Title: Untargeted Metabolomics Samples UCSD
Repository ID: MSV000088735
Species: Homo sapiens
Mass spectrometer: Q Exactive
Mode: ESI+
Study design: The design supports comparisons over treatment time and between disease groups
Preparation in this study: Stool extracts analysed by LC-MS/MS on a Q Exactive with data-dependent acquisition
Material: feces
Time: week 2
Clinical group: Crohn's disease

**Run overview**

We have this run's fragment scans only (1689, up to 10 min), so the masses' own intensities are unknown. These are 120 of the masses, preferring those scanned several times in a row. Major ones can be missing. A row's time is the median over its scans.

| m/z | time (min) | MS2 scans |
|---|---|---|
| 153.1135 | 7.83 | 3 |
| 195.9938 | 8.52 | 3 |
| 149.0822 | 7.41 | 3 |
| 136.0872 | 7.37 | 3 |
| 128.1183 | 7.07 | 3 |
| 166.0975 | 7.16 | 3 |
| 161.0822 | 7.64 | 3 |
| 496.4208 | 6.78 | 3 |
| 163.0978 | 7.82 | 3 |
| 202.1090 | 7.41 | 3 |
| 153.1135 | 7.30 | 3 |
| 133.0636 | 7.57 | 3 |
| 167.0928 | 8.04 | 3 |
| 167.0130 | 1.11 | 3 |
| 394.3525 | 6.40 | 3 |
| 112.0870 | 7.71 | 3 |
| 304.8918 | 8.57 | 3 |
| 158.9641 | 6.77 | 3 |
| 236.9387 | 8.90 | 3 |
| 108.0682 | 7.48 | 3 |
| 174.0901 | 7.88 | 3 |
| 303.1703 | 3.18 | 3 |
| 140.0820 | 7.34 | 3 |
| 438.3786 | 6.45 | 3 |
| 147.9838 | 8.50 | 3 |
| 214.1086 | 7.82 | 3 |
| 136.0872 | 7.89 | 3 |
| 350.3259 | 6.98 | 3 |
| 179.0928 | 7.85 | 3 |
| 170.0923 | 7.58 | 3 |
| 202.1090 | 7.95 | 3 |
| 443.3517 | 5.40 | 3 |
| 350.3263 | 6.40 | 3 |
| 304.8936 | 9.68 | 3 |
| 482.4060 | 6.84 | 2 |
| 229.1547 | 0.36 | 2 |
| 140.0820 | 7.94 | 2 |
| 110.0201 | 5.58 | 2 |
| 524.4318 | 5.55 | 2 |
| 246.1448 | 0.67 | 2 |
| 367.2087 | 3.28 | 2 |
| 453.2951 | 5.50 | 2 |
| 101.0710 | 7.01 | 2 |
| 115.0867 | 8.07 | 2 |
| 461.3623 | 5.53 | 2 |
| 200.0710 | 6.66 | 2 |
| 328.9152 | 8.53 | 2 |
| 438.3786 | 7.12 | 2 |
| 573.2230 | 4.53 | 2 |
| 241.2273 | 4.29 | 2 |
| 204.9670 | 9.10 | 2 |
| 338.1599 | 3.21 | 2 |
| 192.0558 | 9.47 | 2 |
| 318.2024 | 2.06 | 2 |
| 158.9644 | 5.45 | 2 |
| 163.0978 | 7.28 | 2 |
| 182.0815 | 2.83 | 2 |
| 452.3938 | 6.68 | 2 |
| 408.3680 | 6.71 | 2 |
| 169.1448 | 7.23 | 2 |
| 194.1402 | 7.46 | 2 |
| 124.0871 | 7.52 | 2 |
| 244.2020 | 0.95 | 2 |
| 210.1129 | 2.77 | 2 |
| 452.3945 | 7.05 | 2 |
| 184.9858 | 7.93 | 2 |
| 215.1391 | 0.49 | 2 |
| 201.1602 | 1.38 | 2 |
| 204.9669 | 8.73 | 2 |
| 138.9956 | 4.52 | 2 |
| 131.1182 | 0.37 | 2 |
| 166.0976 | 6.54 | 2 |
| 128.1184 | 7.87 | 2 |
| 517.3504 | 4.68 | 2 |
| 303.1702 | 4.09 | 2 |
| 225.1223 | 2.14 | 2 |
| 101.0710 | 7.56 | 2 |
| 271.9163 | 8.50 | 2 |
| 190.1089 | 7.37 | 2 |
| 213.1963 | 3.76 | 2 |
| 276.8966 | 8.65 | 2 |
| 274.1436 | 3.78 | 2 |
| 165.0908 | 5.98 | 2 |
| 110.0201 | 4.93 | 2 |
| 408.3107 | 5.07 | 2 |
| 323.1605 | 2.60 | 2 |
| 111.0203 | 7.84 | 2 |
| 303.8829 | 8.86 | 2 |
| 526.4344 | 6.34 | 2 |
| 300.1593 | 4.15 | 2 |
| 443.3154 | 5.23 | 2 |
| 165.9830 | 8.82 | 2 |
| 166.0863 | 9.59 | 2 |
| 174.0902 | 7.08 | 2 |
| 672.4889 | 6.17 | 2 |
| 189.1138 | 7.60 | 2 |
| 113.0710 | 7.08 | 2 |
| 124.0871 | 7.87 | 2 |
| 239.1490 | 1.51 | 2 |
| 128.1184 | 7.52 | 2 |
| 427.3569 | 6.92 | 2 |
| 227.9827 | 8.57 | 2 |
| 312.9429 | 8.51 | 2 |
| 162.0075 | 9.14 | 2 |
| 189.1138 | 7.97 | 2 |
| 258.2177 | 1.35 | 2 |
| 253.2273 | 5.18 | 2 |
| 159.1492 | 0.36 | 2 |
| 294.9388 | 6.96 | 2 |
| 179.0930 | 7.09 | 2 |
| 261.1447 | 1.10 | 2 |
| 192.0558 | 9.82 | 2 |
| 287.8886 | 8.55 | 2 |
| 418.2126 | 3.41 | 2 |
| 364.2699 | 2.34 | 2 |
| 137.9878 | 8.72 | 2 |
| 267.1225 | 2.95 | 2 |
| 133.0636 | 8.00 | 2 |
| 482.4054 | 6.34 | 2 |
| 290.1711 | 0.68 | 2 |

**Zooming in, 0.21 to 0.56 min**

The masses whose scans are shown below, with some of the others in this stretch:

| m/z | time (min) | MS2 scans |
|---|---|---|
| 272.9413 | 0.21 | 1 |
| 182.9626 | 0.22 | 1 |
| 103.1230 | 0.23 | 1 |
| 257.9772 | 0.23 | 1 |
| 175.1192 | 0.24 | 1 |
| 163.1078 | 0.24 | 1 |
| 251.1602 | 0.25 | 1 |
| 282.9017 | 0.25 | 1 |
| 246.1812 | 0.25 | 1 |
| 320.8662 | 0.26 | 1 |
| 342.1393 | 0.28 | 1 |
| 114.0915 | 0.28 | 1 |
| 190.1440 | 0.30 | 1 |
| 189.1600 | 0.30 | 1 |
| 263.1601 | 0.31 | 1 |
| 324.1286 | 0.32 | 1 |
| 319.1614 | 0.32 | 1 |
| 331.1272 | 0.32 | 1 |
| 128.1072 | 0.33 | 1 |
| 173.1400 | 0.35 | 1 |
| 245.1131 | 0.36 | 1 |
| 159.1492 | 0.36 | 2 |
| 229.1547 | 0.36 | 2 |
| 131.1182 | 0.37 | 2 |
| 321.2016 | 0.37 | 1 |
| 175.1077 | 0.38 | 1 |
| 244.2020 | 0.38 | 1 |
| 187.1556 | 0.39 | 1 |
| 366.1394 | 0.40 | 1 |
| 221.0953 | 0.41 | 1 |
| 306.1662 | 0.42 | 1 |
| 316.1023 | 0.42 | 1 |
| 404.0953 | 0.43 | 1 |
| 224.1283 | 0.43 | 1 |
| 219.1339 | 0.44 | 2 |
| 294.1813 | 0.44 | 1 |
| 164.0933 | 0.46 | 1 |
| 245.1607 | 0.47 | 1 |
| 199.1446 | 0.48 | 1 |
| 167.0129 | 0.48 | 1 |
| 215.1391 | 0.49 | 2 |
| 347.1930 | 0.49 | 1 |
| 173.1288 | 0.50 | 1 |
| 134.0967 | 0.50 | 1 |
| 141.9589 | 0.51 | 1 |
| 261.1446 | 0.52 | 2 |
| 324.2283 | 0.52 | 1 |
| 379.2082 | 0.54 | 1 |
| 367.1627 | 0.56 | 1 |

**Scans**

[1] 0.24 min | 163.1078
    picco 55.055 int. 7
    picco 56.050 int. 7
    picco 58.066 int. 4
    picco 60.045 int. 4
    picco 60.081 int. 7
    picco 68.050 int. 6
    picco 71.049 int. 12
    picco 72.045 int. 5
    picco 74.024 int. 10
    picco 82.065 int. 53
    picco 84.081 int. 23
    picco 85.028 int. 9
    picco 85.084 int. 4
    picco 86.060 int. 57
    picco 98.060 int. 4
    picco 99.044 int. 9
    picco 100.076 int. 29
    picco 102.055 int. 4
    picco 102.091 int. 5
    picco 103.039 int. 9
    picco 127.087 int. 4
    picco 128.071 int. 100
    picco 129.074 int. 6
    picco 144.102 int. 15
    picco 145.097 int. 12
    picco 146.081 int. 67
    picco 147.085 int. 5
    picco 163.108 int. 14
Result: Assigned product ions: 146.081 C6H12NO3+, 128.071 C6H10NO2+. Likely formula C6H14N2O3 ([M+H]+, ion C6H15N2O3+). Likely class: Carboxylic acids and derivatives.
Ranked candidates for C6H14N2O3 [M+H]+: 5-hydroxylysine, NCC(O)CCC(N)C(=O)O 0.28; 2,6-diamino-6-hydroxyhexanoic acid, NC(O)CCCC(N)C(=O)O 0.15; 3-hydroxylysine, NCCCC(O)C(N)C(=O)O 0.04; 2,5-diamino-2-hydroxyhexanoic acid, CC(N)CCC(N)(O)C(=O)O 0.03; none of these 0.50

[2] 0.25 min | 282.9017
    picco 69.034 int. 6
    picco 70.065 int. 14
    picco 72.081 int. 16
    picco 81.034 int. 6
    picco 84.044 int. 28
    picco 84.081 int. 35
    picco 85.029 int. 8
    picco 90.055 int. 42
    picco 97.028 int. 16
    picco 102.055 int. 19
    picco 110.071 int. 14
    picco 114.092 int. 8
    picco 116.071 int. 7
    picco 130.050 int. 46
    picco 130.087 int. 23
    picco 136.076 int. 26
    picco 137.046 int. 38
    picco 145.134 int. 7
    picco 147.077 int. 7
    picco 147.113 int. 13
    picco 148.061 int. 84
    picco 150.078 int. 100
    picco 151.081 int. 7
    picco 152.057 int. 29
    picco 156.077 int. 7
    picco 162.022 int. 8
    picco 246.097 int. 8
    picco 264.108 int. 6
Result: By mass alone: 81.034 C5H5O+, 72.081 C4H10N+, 70.065 C4H8N+, 69.034 C4H5O+.

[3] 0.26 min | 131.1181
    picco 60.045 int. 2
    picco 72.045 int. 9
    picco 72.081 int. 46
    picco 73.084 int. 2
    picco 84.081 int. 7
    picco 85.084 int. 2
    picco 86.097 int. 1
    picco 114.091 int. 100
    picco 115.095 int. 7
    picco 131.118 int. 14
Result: Losses: H3N (ammonia) to 114.091, CH3NO (formamide (or NH3 + CO)) to 86.097. Neutral formula C6H14N2O ([M+H]+); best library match N-acetylputrescine, SMILES CC(=O)NCCCCN. Belongs to Carboximidic acids and derivatives.

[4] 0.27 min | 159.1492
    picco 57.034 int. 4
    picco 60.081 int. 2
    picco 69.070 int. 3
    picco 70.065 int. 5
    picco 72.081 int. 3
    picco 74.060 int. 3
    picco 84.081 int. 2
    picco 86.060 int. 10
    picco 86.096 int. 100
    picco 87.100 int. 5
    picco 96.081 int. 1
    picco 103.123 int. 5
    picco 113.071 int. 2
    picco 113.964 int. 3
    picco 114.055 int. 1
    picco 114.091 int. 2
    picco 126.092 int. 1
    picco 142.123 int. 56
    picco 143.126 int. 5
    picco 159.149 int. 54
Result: Neutral losses: H3N (ammonia) to 142.123. [M+H]+ of C3:0 Cadaverine (C8H18N2O); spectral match. CCC(=O)NCCCCCN

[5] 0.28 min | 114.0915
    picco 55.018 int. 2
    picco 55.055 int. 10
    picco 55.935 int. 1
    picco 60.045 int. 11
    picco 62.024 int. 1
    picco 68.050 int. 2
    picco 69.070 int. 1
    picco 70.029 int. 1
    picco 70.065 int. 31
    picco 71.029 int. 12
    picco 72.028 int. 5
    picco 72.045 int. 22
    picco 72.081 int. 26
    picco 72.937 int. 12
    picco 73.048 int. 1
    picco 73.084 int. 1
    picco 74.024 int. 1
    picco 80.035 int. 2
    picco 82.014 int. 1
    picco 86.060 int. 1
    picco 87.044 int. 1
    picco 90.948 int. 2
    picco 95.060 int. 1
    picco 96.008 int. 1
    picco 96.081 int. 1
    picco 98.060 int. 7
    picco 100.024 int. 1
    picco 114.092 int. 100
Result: Peaks explained: 98.060 C5H8NO+, 72.081 C4H10N+, 72.045 C3H6NO+, 70.065 C4H8N+, 60.045 C2H6NO+, 55.055 C4H7+. Composition C6H12NO+; not identified further. May be an in-source fragment.

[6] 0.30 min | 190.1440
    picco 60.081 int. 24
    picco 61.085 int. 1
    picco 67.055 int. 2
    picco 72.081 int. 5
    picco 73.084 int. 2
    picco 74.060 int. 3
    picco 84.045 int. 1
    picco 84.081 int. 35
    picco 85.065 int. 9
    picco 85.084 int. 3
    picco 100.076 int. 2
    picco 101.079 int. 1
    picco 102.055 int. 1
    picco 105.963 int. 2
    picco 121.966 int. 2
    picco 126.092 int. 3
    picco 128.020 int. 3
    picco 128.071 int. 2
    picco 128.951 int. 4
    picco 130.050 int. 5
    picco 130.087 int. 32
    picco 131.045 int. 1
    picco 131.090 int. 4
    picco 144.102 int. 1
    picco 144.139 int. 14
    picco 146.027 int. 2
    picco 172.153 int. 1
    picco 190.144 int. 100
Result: Fragment formulas: 144.139 C8H18NO+, 130.087 C6H12NO2+, 84.081 C5H10N+, 60.081 C3H10N+. Likely formula C9H19NO3 ([M+H]+, ion C9H20NO3+).
Ranked candidates for C9H19NO3 [M+H]+: C[N+](C)(C)C(CCCCO)C(=O)[O-] (in silico) 0.12; none of these 0.88

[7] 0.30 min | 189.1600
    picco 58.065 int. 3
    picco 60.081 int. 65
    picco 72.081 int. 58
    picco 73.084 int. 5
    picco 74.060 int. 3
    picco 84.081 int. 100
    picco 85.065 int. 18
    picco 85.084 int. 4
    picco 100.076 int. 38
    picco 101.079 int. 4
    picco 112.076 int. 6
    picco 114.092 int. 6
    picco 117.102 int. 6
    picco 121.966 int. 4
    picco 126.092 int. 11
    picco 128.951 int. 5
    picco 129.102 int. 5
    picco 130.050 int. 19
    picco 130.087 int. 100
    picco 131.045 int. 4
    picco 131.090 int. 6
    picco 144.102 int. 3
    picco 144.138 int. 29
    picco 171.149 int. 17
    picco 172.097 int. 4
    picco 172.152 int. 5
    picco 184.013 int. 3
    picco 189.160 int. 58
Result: Assigned product ions: 130.087 C6H12NO2+, 84.081 C5H10N+. Composition C9H21N2O2+; not identified further.

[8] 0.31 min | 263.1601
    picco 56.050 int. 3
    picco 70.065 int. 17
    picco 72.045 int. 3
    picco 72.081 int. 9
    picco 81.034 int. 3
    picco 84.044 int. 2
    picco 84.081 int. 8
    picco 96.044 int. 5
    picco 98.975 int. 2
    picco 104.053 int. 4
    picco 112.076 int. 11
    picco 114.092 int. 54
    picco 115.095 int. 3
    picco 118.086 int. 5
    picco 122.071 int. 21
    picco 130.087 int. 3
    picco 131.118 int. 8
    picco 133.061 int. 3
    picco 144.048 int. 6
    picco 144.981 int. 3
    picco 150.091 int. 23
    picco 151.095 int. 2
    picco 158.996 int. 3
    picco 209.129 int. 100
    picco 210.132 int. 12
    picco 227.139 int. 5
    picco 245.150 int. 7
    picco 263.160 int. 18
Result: Fragment formulas: 209.129 C11H17N2O2+, 150.091 C9H12NO+, 114.092 C6H12NO+, 70.065 C4H8N+. Likely formula C11H22N2O5 ([M+H]+, ion C11H23N2O5+).
Ranked candidates for C11H22N2O5 [M+H]+: CC(=O)NCCCCNCC(=O)C(O)C(O)CO (in silico) 0.10; none of these 0.90

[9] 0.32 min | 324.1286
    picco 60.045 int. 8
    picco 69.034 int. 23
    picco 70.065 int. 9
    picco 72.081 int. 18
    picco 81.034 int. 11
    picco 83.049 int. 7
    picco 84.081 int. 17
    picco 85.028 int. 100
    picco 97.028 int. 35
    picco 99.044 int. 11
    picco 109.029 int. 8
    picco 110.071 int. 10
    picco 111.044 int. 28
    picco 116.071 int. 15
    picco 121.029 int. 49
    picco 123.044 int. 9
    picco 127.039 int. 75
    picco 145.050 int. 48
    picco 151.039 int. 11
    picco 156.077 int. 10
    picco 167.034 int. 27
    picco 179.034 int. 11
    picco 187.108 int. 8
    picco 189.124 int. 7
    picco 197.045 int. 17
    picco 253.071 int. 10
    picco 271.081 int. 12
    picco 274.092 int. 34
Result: Assigned ions: 145.050 C6H9O4+, 127.039 C6H7O3+, 121.029 C7H5O2+, 85.028 C4H5O2+. Composition C12H22NO9+; not identified further.

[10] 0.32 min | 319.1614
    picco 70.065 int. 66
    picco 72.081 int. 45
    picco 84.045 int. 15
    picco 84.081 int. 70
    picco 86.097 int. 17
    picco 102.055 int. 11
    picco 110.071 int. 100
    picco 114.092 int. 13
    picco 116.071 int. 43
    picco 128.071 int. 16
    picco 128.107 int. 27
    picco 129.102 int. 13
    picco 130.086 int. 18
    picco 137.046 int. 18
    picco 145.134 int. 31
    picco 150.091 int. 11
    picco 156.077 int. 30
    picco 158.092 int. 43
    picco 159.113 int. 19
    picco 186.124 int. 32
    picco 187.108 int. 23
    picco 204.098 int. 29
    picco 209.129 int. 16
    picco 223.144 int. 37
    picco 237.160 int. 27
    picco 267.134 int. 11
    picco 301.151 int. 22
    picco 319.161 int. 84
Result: Fragment formulas: 110.071 C5H8N3+, 84.081 C5H10N+, 72.081 C4H10N+, 70.065 C4H8N+. Likely formula C12H22N4O6 ([M+H]+, ion C12H23N4O6+).

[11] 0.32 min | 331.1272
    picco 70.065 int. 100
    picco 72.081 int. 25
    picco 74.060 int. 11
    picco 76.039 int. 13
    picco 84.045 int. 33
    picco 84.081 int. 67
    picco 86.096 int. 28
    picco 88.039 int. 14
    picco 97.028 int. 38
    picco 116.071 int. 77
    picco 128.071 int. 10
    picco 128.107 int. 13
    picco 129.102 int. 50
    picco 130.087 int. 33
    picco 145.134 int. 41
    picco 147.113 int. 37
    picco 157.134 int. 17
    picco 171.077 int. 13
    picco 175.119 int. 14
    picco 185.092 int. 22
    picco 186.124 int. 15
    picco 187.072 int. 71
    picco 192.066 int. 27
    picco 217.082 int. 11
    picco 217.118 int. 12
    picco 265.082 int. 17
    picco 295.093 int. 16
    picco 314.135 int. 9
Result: By mass alone: 145.134 C7H17N2O+, 129.102 C6H13N2O+, 116.071 C5H10NO2+, 84.081 C5H10N+, 70.065 C4H8N+.

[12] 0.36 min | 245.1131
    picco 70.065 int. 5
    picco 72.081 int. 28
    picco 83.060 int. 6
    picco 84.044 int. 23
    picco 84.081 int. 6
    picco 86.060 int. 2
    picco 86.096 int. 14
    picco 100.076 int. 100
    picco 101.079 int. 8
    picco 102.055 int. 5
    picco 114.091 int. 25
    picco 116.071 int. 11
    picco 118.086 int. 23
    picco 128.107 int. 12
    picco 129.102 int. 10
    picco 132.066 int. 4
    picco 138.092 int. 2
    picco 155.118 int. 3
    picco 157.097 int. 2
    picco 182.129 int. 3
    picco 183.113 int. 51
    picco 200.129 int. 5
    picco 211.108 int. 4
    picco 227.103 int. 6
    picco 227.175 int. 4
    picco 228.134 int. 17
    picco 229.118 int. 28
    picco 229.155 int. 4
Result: Fragments: 183.113 C9H15N2O2+, 118.086 C5H12NO2+, 114.091 C6H12NO+, 100.076 C5H10NO+, 84.044 C4H6NO+, 72.081 C4H10N+. Likely formula C10H16N2O5 ([M+H]+, ion C10H17N2O5+).
Ranked candidates for C10H16N2O5 [M+H]+: Glu-Pro, NC(CCC(=O)O)C(=O)N1CCCC1C(=O)O 0.10; none of these 0.90

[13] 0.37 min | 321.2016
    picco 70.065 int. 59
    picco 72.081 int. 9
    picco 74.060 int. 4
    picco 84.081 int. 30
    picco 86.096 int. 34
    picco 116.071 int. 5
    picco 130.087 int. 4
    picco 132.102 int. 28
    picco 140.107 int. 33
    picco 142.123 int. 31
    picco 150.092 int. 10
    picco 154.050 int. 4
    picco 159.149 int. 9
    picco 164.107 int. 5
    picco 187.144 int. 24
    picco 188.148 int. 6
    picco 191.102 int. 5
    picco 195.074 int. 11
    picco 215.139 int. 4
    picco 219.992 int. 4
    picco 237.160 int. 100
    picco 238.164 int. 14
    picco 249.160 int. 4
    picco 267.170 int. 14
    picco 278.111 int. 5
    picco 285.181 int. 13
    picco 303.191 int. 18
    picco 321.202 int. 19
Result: Peaks explained: 237.160 C13H21N2O2+, 140.107 C8H14NO+, 86.096 C5H12N+, 70.065 C4H8N+. Likely formula C14H28N2O6 ([M+H]+, ion C14H29N2O6+).
Ranked candidates for C14H28N2O6 [M+H]+: CCC(=O)NCCCCCNCC(=O)C(O)C(O)C(O)CO (in silico) 0.07; CNC(CCCCN=CC(O)C(O)C(O)C(O)CO)C(C)=O 0.06; none of these 0.87

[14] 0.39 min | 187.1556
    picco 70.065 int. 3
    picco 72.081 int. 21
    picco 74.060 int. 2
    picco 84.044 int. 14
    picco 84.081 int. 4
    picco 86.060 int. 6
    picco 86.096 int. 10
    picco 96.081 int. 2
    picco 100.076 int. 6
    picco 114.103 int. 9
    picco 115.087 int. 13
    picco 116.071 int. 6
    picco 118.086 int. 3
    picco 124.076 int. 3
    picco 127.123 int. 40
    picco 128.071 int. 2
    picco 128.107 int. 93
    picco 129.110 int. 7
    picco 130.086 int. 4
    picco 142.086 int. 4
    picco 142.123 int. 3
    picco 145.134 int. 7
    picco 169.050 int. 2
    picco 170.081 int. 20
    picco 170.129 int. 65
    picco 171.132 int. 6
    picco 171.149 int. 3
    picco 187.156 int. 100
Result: Peaks explained: 170.129 C8H16N3O+, 128.107 C7H14NO+. Likely formula C8H18N4O ([M+H]+, ion C8H19N4O+).
Ranked candidates for C8H18N4O [M+H]+: C3:0 Agmatine, CCC(=O)NCCCCNC(=N)N 0.37; CC(=O)CNCCCCNC(=N)N 0.12; CCC(=O)NC(=N)NCCCCN (in silico) 0.04; none of these 0.47

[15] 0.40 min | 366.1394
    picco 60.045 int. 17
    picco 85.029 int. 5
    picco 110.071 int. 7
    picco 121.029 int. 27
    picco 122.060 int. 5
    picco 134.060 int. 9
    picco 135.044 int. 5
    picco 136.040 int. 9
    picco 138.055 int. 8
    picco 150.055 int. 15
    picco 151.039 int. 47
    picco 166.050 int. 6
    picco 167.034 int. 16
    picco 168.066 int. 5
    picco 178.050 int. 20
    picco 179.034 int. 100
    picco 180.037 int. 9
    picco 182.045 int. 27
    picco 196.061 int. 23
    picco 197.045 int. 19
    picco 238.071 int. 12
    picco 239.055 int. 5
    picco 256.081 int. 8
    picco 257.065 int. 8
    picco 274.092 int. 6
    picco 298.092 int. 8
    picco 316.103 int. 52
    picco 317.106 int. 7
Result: Peaks explained: 316.103 C13H18NO8+, 179.034 C9H7O4+, 151.039 C8H7O3+, 121.029 C7H5O2+. [M+H]+ of C14H23NO10; a weak lead is N-acetyl-9-O-acetyl-2-O-methyl-alpha-neuraminic acid, COC1(C(=O)O)CC(O)C(NC(C)=O)C(C(O)C(O)COC(C)=O)O1 or something close to it. Likely class: Organooxygen compounds.
Ranked candidates for C14H23NO10 [M+H]+: N-acetyl-9-O-acetyl-2-O-methyl-alpha-neuraminic acid, COC1(C(=O)O)CC(O)C(NC(C)=O)C(C(O)C(O)COC(C)=O)O1 0.39; COC(COC(C)=O)C(O)C1OC(O)(C(=O)O)CC(O)C1NC(C)=O 0.06; COC1(C(=O)O)CC(OC(C)=O)C(NC(C)=O)C(C(O)C(O)CO)O1 0.04; COC(CO)C(O)C1OC(O)(C(=O)O)CC(OC(C)=O)C1NC(C)=O 0.03; COC(C(O)C(C)=O)C(O)C1OC(O)(C(=O)O)CC(O)C1NC(C)=O 0.03; none of these 0.45

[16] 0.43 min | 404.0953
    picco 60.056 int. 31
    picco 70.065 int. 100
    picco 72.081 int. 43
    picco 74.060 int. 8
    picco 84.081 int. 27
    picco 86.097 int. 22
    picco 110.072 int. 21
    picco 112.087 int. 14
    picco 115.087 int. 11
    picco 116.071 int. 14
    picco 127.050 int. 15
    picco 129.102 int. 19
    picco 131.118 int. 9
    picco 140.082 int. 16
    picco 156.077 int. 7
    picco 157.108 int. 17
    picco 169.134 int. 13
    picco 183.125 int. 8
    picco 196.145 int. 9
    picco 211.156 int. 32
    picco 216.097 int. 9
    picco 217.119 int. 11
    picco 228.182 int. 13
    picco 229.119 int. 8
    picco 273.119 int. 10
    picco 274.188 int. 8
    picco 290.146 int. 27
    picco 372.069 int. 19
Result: Comes out with scan 15, and the two masses fit one molecule, C14H23NO10, as [M+H]+ there and [M+K]+ here. The ion is then C14H23KNO10+.

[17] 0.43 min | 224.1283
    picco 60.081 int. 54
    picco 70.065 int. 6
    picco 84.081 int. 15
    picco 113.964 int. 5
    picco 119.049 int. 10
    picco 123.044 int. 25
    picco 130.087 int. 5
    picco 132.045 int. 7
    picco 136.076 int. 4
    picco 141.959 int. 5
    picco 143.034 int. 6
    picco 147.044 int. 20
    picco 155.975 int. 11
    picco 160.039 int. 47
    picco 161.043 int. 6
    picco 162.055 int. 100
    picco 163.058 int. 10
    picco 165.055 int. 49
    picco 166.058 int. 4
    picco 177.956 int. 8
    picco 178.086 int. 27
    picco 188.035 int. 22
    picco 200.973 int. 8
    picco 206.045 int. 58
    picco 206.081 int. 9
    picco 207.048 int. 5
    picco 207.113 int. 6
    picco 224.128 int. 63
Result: Fragments: 165.055 C9H9O3+, 162.055 C9H8NO2+, 60.081 C3H10N+. Composition C12H18NO3+; not identified further. Likely class: Carboxylic acids and derivatives.

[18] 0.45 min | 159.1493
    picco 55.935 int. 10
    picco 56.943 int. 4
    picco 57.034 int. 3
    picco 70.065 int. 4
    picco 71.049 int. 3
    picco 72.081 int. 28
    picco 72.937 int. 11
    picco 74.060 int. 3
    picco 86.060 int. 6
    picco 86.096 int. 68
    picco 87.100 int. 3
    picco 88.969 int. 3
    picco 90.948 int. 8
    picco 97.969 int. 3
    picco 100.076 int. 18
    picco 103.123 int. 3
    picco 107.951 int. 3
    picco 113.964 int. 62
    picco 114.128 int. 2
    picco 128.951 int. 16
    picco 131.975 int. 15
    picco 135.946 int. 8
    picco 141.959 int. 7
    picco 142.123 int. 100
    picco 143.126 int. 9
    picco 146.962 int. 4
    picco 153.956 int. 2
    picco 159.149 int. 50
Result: Fragment formulas: 142.123 C8H16NO+, 100.076 C5H10NO+, 86.096 C5H12N+, 86.060 C4H8NO+, 72.081 C4H10N+. Likely formula C8H18N2O ([M+H]+, ion C8H19N2O+). Likely class: Carboxylic acids and derivatives.

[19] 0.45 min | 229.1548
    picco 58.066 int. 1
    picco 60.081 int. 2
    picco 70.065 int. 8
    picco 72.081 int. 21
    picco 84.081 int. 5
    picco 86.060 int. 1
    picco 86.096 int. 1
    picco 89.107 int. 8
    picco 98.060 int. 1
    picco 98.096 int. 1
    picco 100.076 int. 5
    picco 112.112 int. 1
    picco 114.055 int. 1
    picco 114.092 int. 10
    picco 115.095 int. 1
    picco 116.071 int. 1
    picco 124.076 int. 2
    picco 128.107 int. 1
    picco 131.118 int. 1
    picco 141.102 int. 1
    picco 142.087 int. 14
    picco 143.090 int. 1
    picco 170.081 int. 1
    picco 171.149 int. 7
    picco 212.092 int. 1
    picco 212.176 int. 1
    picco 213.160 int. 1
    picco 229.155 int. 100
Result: Peaks explained: 171.149 C9H19N2O+, 142.087 C7H12NO2+, 114.092 C6H12NO+, 89.107 C4H13N2+, 72.081 C4H10N+, 70.065 C4H8N+. Composition C11H21N2O3+; not identified further.
Ranked candidates for C11H20N2O3 [M]+: Tmap, CC(C(=O)N1CCCC1C(=O)[O-])[N+](C)(C)C 0.24; none of these 0.76

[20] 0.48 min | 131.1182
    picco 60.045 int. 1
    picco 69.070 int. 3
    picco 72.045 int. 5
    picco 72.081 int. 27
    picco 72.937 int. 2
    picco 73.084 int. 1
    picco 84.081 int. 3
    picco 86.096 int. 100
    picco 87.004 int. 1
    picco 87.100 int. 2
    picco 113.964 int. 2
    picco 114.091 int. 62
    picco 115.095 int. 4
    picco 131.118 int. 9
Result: Assigned product ions: 114.091 C6H12NO+, 86.096 C5H12N+, 72.081 C4H10N+, 72.045 C3H6NO+. Composition C6H15N2O+; not identified further. May be an in-source fragment.

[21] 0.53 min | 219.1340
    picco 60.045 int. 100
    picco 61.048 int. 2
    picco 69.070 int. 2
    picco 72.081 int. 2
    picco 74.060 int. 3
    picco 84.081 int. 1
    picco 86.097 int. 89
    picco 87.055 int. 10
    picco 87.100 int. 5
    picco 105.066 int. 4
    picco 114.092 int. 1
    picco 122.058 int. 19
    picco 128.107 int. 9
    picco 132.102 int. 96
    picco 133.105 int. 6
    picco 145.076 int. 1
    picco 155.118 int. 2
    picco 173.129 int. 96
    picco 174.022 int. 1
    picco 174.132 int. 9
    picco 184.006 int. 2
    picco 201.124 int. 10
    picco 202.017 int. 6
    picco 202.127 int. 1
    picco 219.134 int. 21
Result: Fragment formulas: 173.129 C8H17N2O2+, 132.102 C6H14NO2+, 86.097 C5H12N+, 60.045 C2H6NO+. Level 2: Serylleucine | C9H18N2O4 | [M+H]+ | CC(C)CC(NC(=O)C(N)CO)C(=O)O Regioisomers cannot be ruled out by MS2.

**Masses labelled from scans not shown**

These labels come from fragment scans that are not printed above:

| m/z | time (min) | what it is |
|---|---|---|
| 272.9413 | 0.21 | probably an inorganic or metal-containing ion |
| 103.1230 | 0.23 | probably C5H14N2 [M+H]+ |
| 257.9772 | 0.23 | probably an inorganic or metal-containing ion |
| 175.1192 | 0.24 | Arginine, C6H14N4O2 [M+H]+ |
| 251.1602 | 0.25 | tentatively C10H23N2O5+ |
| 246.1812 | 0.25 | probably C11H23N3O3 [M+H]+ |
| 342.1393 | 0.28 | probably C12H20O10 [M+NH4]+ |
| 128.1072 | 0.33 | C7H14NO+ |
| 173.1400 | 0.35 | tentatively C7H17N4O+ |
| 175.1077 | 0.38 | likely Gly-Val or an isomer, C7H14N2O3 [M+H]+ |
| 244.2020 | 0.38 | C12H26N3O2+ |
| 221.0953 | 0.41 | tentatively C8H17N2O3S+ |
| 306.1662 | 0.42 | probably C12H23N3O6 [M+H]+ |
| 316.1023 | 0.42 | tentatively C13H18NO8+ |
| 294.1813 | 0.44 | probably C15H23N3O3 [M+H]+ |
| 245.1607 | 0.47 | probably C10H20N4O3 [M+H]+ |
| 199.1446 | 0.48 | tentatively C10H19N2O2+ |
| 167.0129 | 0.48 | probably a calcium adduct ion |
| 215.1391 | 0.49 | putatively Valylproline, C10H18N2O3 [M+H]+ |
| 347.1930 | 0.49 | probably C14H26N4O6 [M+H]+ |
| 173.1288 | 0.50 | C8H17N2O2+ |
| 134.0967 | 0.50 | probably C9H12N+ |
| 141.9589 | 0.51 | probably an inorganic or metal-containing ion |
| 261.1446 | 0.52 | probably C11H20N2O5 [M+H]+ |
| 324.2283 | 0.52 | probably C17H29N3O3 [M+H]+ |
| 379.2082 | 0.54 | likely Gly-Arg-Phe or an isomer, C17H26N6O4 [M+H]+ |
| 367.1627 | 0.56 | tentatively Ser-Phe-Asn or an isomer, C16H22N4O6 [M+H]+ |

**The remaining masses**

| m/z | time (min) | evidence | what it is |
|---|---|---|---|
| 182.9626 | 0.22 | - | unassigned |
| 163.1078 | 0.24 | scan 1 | probably C6H14N2O3 [M+H]+ |
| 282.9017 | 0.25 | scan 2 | unassigned |
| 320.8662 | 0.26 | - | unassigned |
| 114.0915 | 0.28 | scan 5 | C6H12NO+ |
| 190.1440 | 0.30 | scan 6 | probably C9H19NO3 [M+H]+ |
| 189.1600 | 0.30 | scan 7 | C9H21N2O2+ |
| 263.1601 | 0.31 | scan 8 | probably C11H22N2O5 [M+H]+ |
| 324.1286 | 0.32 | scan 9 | C12H22NO9+ |
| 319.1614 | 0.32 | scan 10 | probably C12H22N4O6 [M+H]+ |
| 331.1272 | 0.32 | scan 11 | unassigned |
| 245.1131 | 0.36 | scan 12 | probably C10H16N2O5 [M+H]+ |
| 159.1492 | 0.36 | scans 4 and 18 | putatively C3:0 Cadaverine, C8H18N2O [M+H]+ |
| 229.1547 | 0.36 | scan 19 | C11H21N2O3+ |
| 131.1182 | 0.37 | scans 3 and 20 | putatively N-acetylputrescine, C6H14N2O [M+H]+ |
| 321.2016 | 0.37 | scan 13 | probably C14H28N2O6 [M+H]+ |
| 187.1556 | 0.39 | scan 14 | probably C8H18N4O [M+H]+ |
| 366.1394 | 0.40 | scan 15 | tentatively N-acetyl-9-O-acetyl-2-O-methyl-alpha-neuraminic acid or an isomer, C14H23NO10 [M+H]+ |
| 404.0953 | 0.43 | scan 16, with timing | probably [M+K]+ of the molecule that gives 366.1394 (C14H23NO10) |
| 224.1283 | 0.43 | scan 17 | C12H18NO3+ |
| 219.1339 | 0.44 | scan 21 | putatively Serylleucine or an isomer, C9H18N2O4 [M+H]+ |
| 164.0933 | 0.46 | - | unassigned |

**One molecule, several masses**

- At 0.40 min, 2 masses probably come from one molecule, tentatively N-acetyl-9-O-acetyl-2-O-methyl-alpha-neuraminic acid or an isomer (C14H23NO10): 366.1394 [M+H]+ and 404.0953 [M+K]+.